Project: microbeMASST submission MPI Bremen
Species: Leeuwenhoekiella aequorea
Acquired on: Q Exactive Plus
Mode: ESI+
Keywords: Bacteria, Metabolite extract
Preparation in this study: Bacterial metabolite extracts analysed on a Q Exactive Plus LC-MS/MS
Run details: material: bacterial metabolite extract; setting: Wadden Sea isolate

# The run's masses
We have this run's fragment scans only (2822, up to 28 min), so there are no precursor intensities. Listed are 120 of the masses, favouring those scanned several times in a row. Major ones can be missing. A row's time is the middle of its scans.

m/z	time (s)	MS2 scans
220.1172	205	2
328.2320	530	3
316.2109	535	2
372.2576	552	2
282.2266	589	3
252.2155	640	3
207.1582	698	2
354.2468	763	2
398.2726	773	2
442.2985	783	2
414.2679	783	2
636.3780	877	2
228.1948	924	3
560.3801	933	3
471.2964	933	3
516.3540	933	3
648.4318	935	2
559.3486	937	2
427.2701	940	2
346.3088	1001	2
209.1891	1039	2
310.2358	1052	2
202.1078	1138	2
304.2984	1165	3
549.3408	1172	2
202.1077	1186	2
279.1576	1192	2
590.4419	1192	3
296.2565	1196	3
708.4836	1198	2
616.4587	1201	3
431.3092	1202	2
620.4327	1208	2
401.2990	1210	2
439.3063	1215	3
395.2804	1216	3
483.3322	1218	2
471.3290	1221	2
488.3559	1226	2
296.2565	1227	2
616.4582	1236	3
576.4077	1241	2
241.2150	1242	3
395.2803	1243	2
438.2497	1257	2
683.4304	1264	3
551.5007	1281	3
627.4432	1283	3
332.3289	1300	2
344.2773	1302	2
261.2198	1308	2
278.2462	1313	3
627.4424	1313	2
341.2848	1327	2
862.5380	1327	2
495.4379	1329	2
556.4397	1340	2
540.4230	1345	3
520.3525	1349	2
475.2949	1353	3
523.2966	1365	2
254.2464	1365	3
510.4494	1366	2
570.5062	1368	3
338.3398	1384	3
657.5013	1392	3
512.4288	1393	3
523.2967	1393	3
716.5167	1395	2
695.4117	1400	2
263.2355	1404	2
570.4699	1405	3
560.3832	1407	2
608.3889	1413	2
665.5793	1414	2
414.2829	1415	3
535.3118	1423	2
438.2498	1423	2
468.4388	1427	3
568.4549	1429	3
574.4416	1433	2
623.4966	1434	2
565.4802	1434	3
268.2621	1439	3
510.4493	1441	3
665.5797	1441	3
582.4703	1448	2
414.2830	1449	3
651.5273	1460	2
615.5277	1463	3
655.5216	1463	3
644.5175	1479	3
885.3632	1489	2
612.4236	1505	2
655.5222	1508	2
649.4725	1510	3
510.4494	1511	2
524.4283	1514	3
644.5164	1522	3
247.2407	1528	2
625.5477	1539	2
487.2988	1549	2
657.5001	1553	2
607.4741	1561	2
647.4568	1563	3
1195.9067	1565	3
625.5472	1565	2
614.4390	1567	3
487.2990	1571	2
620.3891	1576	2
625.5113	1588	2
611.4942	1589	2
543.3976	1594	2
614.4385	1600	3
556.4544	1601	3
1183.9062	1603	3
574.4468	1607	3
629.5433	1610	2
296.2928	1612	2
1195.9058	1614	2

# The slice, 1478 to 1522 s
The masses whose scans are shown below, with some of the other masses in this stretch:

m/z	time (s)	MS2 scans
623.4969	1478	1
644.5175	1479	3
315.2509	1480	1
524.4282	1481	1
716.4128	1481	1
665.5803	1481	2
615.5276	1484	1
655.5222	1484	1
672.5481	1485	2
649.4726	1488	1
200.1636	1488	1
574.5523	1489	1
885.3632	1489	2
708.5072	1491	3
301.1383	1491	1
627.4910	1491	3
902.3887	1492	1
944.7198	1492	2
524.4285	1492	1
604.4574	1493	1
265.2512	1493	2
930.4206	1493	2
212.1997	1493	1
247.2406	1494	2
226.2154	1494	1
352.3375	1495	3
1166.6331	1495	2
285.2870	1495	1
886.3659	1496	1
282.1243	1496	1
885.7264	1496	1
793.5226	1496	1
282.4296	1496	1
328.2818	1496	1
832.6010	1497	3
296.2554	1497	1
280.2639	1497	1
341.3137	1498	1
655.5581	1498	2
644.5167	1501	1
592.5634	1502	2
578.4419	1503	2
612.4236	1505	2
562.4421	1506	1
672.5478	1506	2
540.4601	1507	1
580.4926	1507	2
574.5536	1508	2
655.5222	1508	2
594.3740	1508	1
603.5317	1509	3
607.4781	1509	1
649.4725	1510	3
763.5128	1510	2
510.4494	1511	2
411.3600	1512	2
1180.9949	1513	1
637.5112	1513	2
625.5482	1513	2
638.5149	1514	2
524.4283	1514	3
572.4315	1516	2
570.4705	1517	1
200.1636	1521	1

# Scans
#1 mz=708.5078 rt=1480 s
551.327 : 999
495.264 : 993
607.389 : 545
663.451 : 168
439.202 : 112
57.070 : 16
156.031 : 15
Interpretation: Formula candidates: C44H71NO4P+, score 0.14. Neutral losses: C2H7N to 663.451.

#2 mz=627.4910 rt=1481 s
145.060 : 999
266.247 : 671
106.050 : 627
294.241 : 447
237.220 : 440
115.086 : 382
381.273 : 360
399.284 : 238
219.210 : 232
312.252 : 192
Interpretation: Ion C35H67N2O7+, likely [M+H]+ of C35H66N2O7; structure open.
Structure candidates for C35H66N2O7 [M+H]+, most likely first:
  NAGlySer 14:0/16:0, CCCCCCCCCCCCCC(=O)OC(CCCCCCCC)CCCCCCC(=O)NCC(=O)NC(CO)C(=O)O 0.09
  CC(C)CCCCCCCCCCC(=O)OC(CCCCCCCCCCC(C)C)CC(=O)NCC(=O)NC(CO)C(=O)O (in silico) 0.05
  CCCCCCCCCCCCCC(=O)OC(CCCCCCCCCCCCC)CC(=O)NCC(=O)NC(CO)C(=O)O (in silico) 0.03
  none of these 0.83

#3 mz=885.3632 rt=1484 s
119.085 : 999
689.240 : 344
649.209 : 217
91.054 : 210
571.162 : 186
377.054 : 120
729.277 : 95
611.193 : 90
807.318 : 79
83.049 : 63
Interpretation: Tentatively CC(C)(c1ccccc1)c1ccc(OP2(=O)OCC3(CO2)COP(=O)(Oc2ccc(C(C)(C)c4ccccc4)cc2C(C)(C)c2ccccc2)OC3)c(C(C)(C)c2ccccc2)c1 (C53H58O8P2, [M+H]+).
Structure candidates for C53H58O8P2 [M+H]+, most likely first:
  CC(C)(c1ccccc1)c1ccc(OP2(=O)OCC3(CO2)COP(=O)(Oc2ccc(C(C)(C)c4ccccc4)cc2C(C)(C)c2ccccc2)OC3)c(C(C)(C)c2ccccc2)c1 0.57
  none of these 0.43

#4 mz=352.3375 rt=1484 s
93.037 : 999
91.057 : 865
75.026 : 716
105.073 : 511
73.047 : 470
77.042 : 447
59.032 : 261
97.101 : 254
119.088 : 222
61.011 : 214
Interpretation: Small ions: 97.101 C7H13+.

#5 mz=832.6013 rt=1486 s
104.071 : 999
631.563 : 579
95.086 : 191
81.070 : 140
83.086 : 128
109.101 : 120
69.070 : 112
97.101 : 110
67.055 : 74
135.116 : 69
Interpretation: Small ions: 109.101 C8H13+, 104.071 C4H10NO2+, 95.086 C7H11+, 83.086 C6H11+, 81.070 C6H9+.

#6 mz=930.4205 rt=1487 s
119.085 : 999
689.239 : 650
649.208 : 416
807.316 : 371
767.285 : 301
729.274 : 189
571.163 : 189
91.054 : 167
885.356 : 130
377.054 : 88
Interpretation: Small ions: 119.085 C9H11+, 91.054 C7H7+. Possible markers: 91.054 (benzyl or tropylium).

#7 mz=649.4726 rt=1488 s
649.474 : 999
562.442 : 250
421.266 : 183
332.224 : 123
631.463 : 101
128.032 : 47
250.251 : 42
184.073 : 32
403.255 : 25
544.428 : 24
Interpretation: Ion C35H66N2NaO7+, likely [M+Na]+ of C35H66N2O7; structure open. Another ion of the same compound would help confirm this.

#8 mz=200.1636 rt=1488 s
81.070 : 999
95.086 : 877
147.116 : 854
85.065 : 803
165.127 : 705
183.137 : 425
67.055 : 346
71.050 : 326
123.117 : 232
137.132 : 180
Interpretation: The ion is C11H22NO2+.

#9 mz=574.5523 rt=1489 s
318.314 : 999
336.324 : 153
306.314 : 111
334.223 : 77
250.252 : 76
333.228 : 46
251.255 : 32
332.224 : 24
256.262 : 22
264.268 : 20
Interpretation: A weak lead: Cer 38:2;O2, C38H73NO3, [M+H-H2O]+.

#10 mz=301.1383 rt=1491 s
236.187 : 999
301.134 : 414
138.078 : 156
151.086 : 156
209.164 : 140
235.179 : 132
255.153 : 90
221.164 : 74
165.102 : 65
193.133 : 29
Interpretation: Formula candidates: C14H25N2OS2+, score 0.33. Small ions: 165.102 C9H13N2O+.

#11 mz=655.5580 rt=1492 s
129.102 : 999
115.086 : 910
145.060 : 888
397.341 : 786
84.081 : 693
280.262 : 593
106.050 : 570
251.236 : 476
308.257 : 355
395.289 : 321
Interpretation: Ion C38H75N2O6+, likely [M+H]+ of C38H74N2O6; structure open. Likely class: Carboxylic acids and derivatives. This scan alone may not settle the call.
Structure candidates for C38H74N2O6 [M+H]+, most likely first:
  CC(C)CCCCCCCCCCCC(CC(=O)NC(CCCN)C(=O)O)OC(=O)CC(O)CCCCCCCCCCC(C)C (in silico) 0.07
  CC(C)CCCCCCCCCCCC(O)CC(=O)NC(CCCN)C(=O)OC(CCCCCCCCCCC(C)C)CC(=O)O (in silico) 0.06
  none of these 0.87

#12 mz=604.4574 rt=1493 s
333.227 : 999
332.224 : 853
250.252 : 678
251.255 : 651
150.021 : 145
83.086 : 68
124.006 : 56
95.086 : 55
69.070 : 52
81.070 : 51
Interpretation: Ion C33H66NO6S+, likely [M+H]+ of C33H65NO6S; structure open. Likely class: Fatty Acyls.
Structure candidates for C33H65NO6S [M+H]+, most likely first:
  CC(C)CCCCCCCCCC=CC(O)C(CS(=O)(=O)O)NC(=O)C(O)CCCCCCCCCCCC(C)C (in silico) 0.17
  CCCCCCCCCCCCC=CC(O)C(CS(=O)(=O)O)NC(=O)C(O)CCCCCCCCCCCCCC 0.10
  none of these 0.73

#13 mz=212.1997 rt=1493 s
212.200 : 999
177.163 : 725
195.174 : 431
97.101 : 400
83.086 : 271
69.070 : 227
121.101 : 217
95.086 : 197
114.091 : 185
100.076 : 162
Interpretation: The ion is C13H26NO+.

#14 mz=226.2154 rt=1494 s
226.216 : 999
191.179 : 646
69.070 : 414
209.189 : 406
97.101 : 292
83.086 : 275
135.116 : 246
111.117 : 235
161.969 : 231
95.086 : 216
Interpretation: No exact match. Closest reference: FA 18:1 amide ([M+H]+ 282.2791), shifted by -56.0626 (-C4H8). (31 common, 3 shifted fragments) Formula C14H27NO, [M+H]+. Most simply C4H8 fewer (shorter chain), position undetermined. The link is tentative.

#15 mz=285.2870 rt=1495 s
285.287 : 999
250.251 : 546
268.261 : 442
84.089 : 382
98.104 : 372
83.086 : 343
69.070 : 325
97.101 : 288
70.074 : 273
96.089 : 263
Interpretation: Neutral losses: NH3 to 268.261, H2O + NH3 to 250.251. Small ions: 83.086 C6H11+, 69.070 C5H9+.

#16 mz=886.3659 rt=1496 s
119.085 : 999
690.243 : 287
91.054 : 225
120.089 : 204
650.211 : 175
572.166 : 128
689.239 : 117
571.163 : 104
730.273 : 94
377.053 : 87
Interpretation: Tentatively CC(C)(c1ccccc1)c1ccc(OP2(=O)OCC3(CO2)COP(=O)(Oc2ccc(C(C)(C)c4ccccc4)cc2C(C)(C)c2ccccc2)OC3)c(C(C)(C)c2ccccc2)c1 (C53H58O8P2, [M+H]+). What was isolated is the M+1 isotope of that ion.

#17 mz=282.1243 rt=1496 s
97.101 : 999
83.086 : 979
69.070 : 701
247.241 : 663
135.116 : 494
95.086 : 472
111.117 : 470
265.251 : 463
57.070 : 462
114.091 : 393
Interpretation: Formula candidates: C15H21ClNO2+, score 0.22. Small ions: 135.116 C10H15+, 97.101 C7H13+, 95.086 C7H11+, 83.086 C6H11+, 69.070 C5H9+.

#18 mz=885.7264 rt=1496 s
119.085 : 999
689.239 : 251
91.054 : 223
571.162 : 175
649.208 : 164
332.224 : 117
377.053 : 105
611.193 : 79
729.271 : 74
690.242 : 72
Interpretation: Small ions: 119.085 C9H11+, 91.054 C7H7+. Possible markers: 91.054 (benzyl or tropylium).

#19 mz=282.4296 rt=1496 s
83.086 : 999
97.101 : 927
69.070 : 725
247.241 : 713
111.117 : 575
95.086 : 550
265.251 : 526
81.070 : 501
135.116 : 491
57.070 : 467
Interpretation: Small ions: 81.070 C6H9+, 69.070 C5H9+, 57.070 C4H9+.

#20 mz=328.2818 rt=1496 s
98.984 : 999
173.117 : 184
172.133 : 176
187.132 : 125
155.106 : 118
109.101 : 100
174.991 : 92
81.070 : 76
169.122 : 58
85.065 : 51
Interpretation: Tentative composition C19H38NO3+. This spectrum alone may not be enough to confirm it. Some main peaks are unassigned, so the spectrum may be mixed.

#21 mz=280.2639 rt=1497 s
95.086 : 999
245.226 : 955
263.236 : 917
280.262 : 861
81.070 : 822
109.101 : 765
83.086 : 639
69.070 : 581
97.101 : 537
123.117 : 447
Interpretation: Small ions: 109.101 C8H13+, 95.086 C7H11+, 83.086 C6H11+, 81.070 C6H9+, 69.070 C5H9+.

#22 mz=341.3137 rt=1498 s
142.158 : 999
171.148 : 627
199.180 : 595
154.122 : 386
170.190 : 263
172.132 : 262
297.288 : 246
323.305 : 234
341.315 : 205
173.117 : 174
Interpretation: Level 4: C20H40N2O2 | [M+H]+.

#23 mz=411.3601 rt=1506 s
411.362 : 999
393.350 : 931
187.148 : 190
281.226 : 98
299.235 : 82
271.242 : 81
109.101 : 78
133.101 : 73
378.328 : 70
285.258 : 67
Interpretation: The ion is C29H47O+. Likely class: Steroids and steroid derivatives.

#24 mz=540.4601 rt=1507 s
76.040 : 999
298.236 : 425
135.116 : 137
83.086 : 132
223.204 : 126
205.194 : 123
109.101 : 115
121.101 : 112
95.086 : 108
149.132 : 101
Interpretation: The ion is C32H62NO5+. Likely class: Carboxylic acids and derivatives.

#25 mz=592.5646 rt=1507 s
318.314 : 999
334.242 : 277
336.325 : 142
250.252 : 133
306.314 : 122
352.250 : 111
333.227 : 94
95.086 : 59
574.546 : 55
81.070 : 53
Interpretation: Ion C38H74NO3+, likely [M+H]+ of C38H73NO3; structure open.

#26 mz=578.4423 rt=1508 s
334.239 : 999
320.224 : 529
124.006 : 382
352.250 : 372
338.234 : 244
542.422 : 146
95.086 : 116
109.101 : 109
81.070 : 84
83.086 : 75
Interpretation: Ion C31H64NO6S+, likely [M+H]+ of C31H63NO6S; structure open. Likely class: Fatty Acyls.
Structure candidates for C31H63NO6S [M+H]+, most likely first:
  CCCCCCCCCCCCCC(O)C(=O)NC(CS(=O)(=O)O)C(O)CCCCCCCCCCCCC 0.12
  CC(C)CCCCCCCCCCC(O)C(=O)NC(CS(=O)(=O)O)C(O)CCCCCCCCCCC(C)C (in silico) 0.08
  none of these 0.80

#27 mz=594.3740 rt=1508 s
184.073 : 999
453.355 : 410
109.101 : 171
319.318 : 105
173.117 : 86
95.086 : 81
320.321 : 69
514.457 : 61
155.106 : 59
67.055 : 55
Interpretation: The ion is C29H57NO9P+.

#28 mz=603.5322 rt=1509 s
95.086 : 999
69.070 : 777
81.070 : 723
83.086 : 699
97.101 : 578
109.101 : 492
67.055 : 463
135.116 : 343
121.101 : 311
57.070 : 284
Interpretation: Ion C39H71O4+, likely [M+H-H2O]+ of C39H72O5; structure open. Likely class: Glycerolipids.

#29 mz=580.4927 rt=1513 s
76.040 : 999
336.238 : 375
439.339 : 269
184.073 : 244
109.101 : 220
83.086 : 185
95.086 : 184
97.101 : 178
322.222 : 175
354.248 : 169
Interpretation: Tentative composition C35H66NO5+. Another ion of the same compound would help confirm this.

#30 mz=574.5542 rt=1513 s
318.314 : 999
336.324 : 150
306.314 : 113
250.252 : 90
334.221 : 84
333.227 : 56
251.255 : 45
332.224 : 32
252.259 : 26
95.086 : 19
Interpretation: A weak lead: Cer 38:2;O2, C38H73NO3, [M+H-H2O]+.

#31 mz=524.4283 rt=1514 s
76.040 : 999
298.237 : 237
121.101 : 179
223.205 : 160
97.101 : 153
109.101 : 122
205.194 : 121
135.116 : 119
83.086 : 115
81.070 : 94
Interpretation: The ion is C31H58NO5+. Likely class: Carboxylic acids and derivatives.

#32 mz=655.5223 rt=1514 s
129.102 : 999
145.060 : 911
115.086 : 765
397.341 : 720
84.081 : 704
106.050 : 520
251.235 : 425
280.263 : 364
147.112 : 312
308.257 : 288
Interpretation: Tentatively CC(C)CCCCCCCCCCCC(=O)OC(CCCCCCCCCCCC(C)C)CC(=O)NCC(=O)NC(CO)C(=O)O or a related isomer (C37H70N2O7, [M+H]+). Likely class: Carboxylic acids and derivatives.
Structure candidates for C37H70N2O7 [M+H]+, most likely first:
  CC(C)CCCCCCCCCCCC(=O)OC(CCCCCCCCCCCC(C)C)CC(=O)NCC(=O)NC(CO)C(=O)O 0.07
  NAGlySer 15:0/17:0, CCCCCCCCCCCCCCC(=O)OC(CCCCCCCC)CCCCCCCC(=O)NCC(=O)NC(CO)C(=O)O 0.04
  none of these 0.89

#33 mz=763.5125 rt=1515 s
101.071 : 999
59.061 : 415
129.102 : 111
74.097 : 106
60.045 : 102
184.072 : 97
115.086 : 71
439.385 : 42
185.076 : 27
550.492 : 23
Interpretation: Small ions: 129.102 C6H13N2O+, 115.086 C5H11N2O+, 101.071 C4H9N2O+, 74.097 C4H12N+, 60.045 C2H6NO+.

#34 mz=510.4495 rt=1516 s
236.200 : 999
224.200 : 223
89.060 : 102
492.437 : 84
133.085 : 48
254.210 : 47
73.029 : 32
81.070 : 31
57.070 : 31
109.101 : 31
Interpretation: The ion is C31H60NO4+.

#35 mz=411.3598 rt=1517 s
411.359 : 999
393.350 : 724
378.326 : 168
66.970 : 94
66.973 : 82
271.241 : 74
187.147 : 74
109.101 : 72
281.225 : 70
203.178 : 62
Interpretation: The ion is C29H47O+. Likely class: Steroids and steroid derivatives.
Structure candidates, most likely first:
  CC(C)CCCC(C)C1C(O)C=C2C3=C(CCC21C)C1(C)CCC(O)C(C)(C)C1CC3 as [M+H-H2O]+ 0.15
  4alpha-methyl-5alpha-ergosta-8,14,24(28)-trien-3beta-ol, C=C(CCC(C)C1CC=C2C3=C(CCC21C)C1(C)CCC(O)C(C)C1CC3)C(C)C as [M+H]+ 0.11
  4,4-Dimethylcholesta-8,14,24-trienol, CC(C)=CCCC(C)C1CC=C2C3=C(CCC21C)C1(C)CCC(O)C(C)(C)C1CC3 as [M+H]+ 0.10
  CC(C)CCCC(C)C1CC=C2C3=C(C(O)CC21C)C1(C)CCC(O)C(C)(C)C1CC3 as [M+H-H2O]+ (in silico) 0.03
  none of these 0.61

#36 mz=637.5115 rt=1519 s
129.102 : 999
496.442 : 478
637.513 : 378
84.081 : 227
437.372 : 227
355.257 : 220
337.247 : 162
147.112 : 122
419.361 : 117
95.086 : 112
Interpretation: Ion C37H69N2O6+, likely [M+H]+ of C37H68N2O6; structure open.

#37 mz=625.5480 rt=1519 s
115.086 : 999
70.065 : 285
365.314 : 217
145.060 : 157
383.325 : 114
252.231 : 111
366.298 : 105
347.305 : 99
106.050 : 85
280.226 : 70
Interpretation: Ion C37H73N2O5+, likely [M+H]+ of C37H72N2O5; structure open. Likely class: Carboxylic acids and derivatives.
Structure candidates for C37H72N2O5 [M+H]+, most likely first:
  Ornithine-containing lipid, CC(C)CCCCCCCCCCCC(=O)OC(CCCCCCCCCCCC(C)C)CC(=O)NC(CCCN)C(=O)O 0.15
  CCCCCCCCCCCCCCC(CC(=O)NC(CCCN)C(=O)O)OC(=O)CCCCCCCCCCCC(C)C (in silico) 0.06
  CCCCCCCCCCCCCCC(=O)OC(CCCCCCCCCCCCCC)CC(=O)NC(CCCN)C(=O)O (in silico) 0.03
  none of these 0.76

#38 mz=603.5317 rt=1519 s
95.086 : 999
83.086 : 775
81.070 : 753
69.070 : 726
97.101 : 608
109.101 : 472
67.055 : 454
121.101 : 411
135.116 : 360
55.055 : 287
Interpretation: Ion C39H71O4+, likely [M+H-H2O]+ of C39H72O5; structure open. Likely class: Glycerolipids.

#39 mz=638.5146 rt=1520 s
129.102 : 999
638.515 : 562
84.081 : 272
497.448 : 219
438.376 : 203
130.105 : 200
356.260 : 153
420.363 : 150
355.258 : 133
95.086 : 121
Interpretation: Tentative composition C37H69N2O6+. What was isolated is the M+1 isotope of that ion.

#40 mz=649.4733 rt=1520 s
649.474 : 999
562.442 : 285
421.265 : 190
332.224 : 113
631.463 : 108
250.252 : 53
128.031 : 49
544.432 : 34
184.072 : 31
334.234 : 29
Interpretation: Tentatively CCCCCCCCCCCCCCCCCC(=O)OC(CCCCC)CCCCCC(=O)NCC(=O)NC(CO)C(=O)O or a related isomer (C35H66N2O7, [M+Na]+). Likely class: Carboxylic acids and derivatives. Another ion of the same compound would help confirm this.

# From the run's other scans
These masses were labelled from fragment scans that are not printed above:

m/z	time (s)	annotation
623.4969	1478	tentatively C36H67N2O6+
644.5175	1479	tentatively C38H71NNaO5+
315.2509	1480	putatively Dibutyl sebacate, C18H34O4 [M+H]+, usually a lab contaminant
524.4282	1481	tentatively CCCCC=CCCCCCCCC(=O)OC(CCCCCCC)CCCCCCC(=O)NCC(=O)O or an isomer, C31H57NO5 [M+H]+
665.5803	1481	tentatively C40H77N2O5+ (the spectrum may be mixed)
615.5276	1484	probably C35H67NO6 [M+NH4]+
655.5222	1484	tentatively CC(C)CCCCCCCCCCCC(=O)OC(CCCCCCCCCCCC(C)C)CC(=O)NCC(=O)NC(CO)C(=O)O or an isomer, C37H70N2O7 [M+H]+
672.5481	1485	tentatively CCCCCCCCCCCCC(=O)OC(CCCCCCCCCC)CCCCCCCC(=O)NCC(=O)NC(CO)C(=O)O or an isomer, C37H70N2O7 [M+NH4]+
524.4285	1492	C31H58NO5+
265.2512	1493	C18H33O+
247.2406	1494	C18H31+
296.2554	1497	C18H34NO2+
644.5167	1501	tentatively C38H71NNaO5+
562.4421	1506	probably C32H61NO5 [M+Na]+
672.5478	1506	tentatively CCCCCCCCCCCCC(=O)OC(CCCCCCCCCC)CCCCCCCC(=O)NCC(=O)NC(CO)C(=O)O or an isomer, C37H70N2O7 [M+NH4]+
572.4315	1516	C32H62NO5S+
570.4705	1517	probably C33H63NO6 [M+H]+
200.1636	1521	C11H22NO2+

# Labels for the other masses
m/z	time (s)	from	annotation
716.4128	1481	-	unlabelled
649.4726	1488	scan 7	probably C35H66N2O7 [M+Na]+
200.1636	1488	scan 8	C11H22NO2+
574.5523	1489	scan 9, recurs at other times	tentatively Cer 38:2;O2, C38H73NO3 [M+H-H2O]+ (perhaps background, or a peak's tail)
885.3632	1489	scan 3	tentatively CC(C)(c1ccccc1)c1ccc(OP2(=O)OCC3(CO2)COP(=O)(Oc2ccc(C(C)(C)c4ccccc4)cc2C(C)(C)c2ccccc2)OC3)c(C(C)(C)c2ccccc2)c1, C53H58O8P2 [M+H]+, usually a lab contaminant
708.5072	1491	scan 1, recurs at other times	unlabelled (perhaps background, or a peak's tail)
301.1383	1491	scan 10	unlabelled
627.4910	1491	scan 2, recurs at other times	probably C35H66N2O7 [M+H]+ (perhaps background, or a peak's tail)
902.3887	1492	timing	probably [M+NH4]+ of the molecule that gives 885.3632 (C53H58O8P2), usually a lab contaminant
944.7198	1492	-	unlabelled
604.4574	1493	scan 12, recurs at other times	probably C33H65NO6S [M+H]+ (perhaps background, or a peak's tail)
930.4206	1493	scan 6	unlabelled
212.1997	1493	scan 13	C13H26NO+
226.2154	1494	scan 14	probably C14H27NO [M+H]+
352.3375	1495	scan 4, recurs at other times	unlabelled (perhaps background, or a peak's tail)
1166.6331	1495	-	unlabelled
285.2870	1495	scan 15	unlabelled
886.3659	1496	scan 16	perhaps an isotope peak of C53H59O8P2+
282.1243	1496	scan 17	unlabelled
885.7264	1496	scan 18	unlabelled
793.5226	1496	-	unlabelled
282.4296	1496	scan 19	unlabelled
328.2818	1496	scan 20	tentatively C19H38NO3+ (the spectrum may be mixed)
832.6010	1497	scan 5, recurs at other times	unlabelled (perhaps background, or a peak's tail)
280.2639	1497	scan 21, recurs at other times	unlabelled (perhaps background, or a peak's tail)
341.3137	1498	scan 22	probably C20H40N2O2 [M+H]+
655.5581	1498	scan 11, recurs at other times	probably C38H74N2O6 [M+H]+ (perhaps background, or a peak's tail)
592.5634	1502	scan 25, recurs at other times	probably C38H73NO3 [M+H]+ (perhaps background, or a peak's tail)
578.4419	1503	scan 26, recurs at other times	probably C31H63NO6S [M+H]+ (perhaps background, or a peak's tail)
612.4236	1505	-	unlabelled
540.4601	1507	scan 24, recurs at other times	C32H62NO5+ (perhaps background, or a peak's tail)
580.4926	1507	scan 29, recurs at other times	tentatively C35H66NO5+ (perhaps background, or a peak's tail)
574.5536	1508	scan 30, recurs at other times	tentatively Cer 38:2;O2, C38H73NO3 [M+H-H2O]+ (perhaps background, or a peak's tail)
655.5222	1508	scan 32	tentatively CC(C)CCCCCCCCCCCC(=O)OC(CCCCCCCCCCCC(C)C)CC(=O)NCC(=O)NC(CO)C(=O)O or an isomer, C37H70N2O7 [M+H]+
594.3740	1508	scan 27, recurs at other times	C29H57NO9P+ (perhaps background, or a peak's tail)
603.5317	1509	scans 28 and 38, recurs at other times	probably C39H72O5 [M+H-H2O]+ (perhaps background, or a peak's tail)
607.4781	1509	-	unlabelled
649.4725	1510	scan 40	tentatively CCCCCCCCCCCCCCCCCC(=O)OC(CCCCC)CCCCCC(=O)NCC(=O)NC(CO)C(=O)O or an isomer, C35H66N2O7 [M+Na]+
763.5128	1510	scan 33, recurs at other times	unlabelled (perhaps background, or a peak's tail)
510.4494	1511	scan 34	C31H60NO4+
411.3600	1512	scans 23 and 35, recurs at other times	C29H47O+ (perhaps background, or a peak's tail)
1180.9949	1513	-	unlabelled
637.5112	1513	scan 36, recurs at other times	probably C37H68N2O6 [M+H]+ (perhaps background, or a peak's tail)
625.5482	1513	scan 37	probably C37H72N2O5 [M+H]+
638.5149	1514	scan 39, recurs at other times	perhaps an isotope peak of C37H69N2O6+ (perhaps background, or a peak's tail)
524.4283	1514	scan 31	C31H58NO5+

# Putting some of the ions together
- At 1489 s, 2 masses probably come from one molecule, tentatively CC(C)(c1ccccc1)c1ccc(OP2(=O)OCC3(CO2)COP(=O)(Oc2ccc(C(C)(C)c4ccccc4)cc2C(C)(C)c2ccccc2)OC3)c(C(C)(C)c2ccccc2)c1 (C53H58O8P2), usually a lab contaminant: 885.3632 [M+H]+ and 902.3887 [M+NH4]+.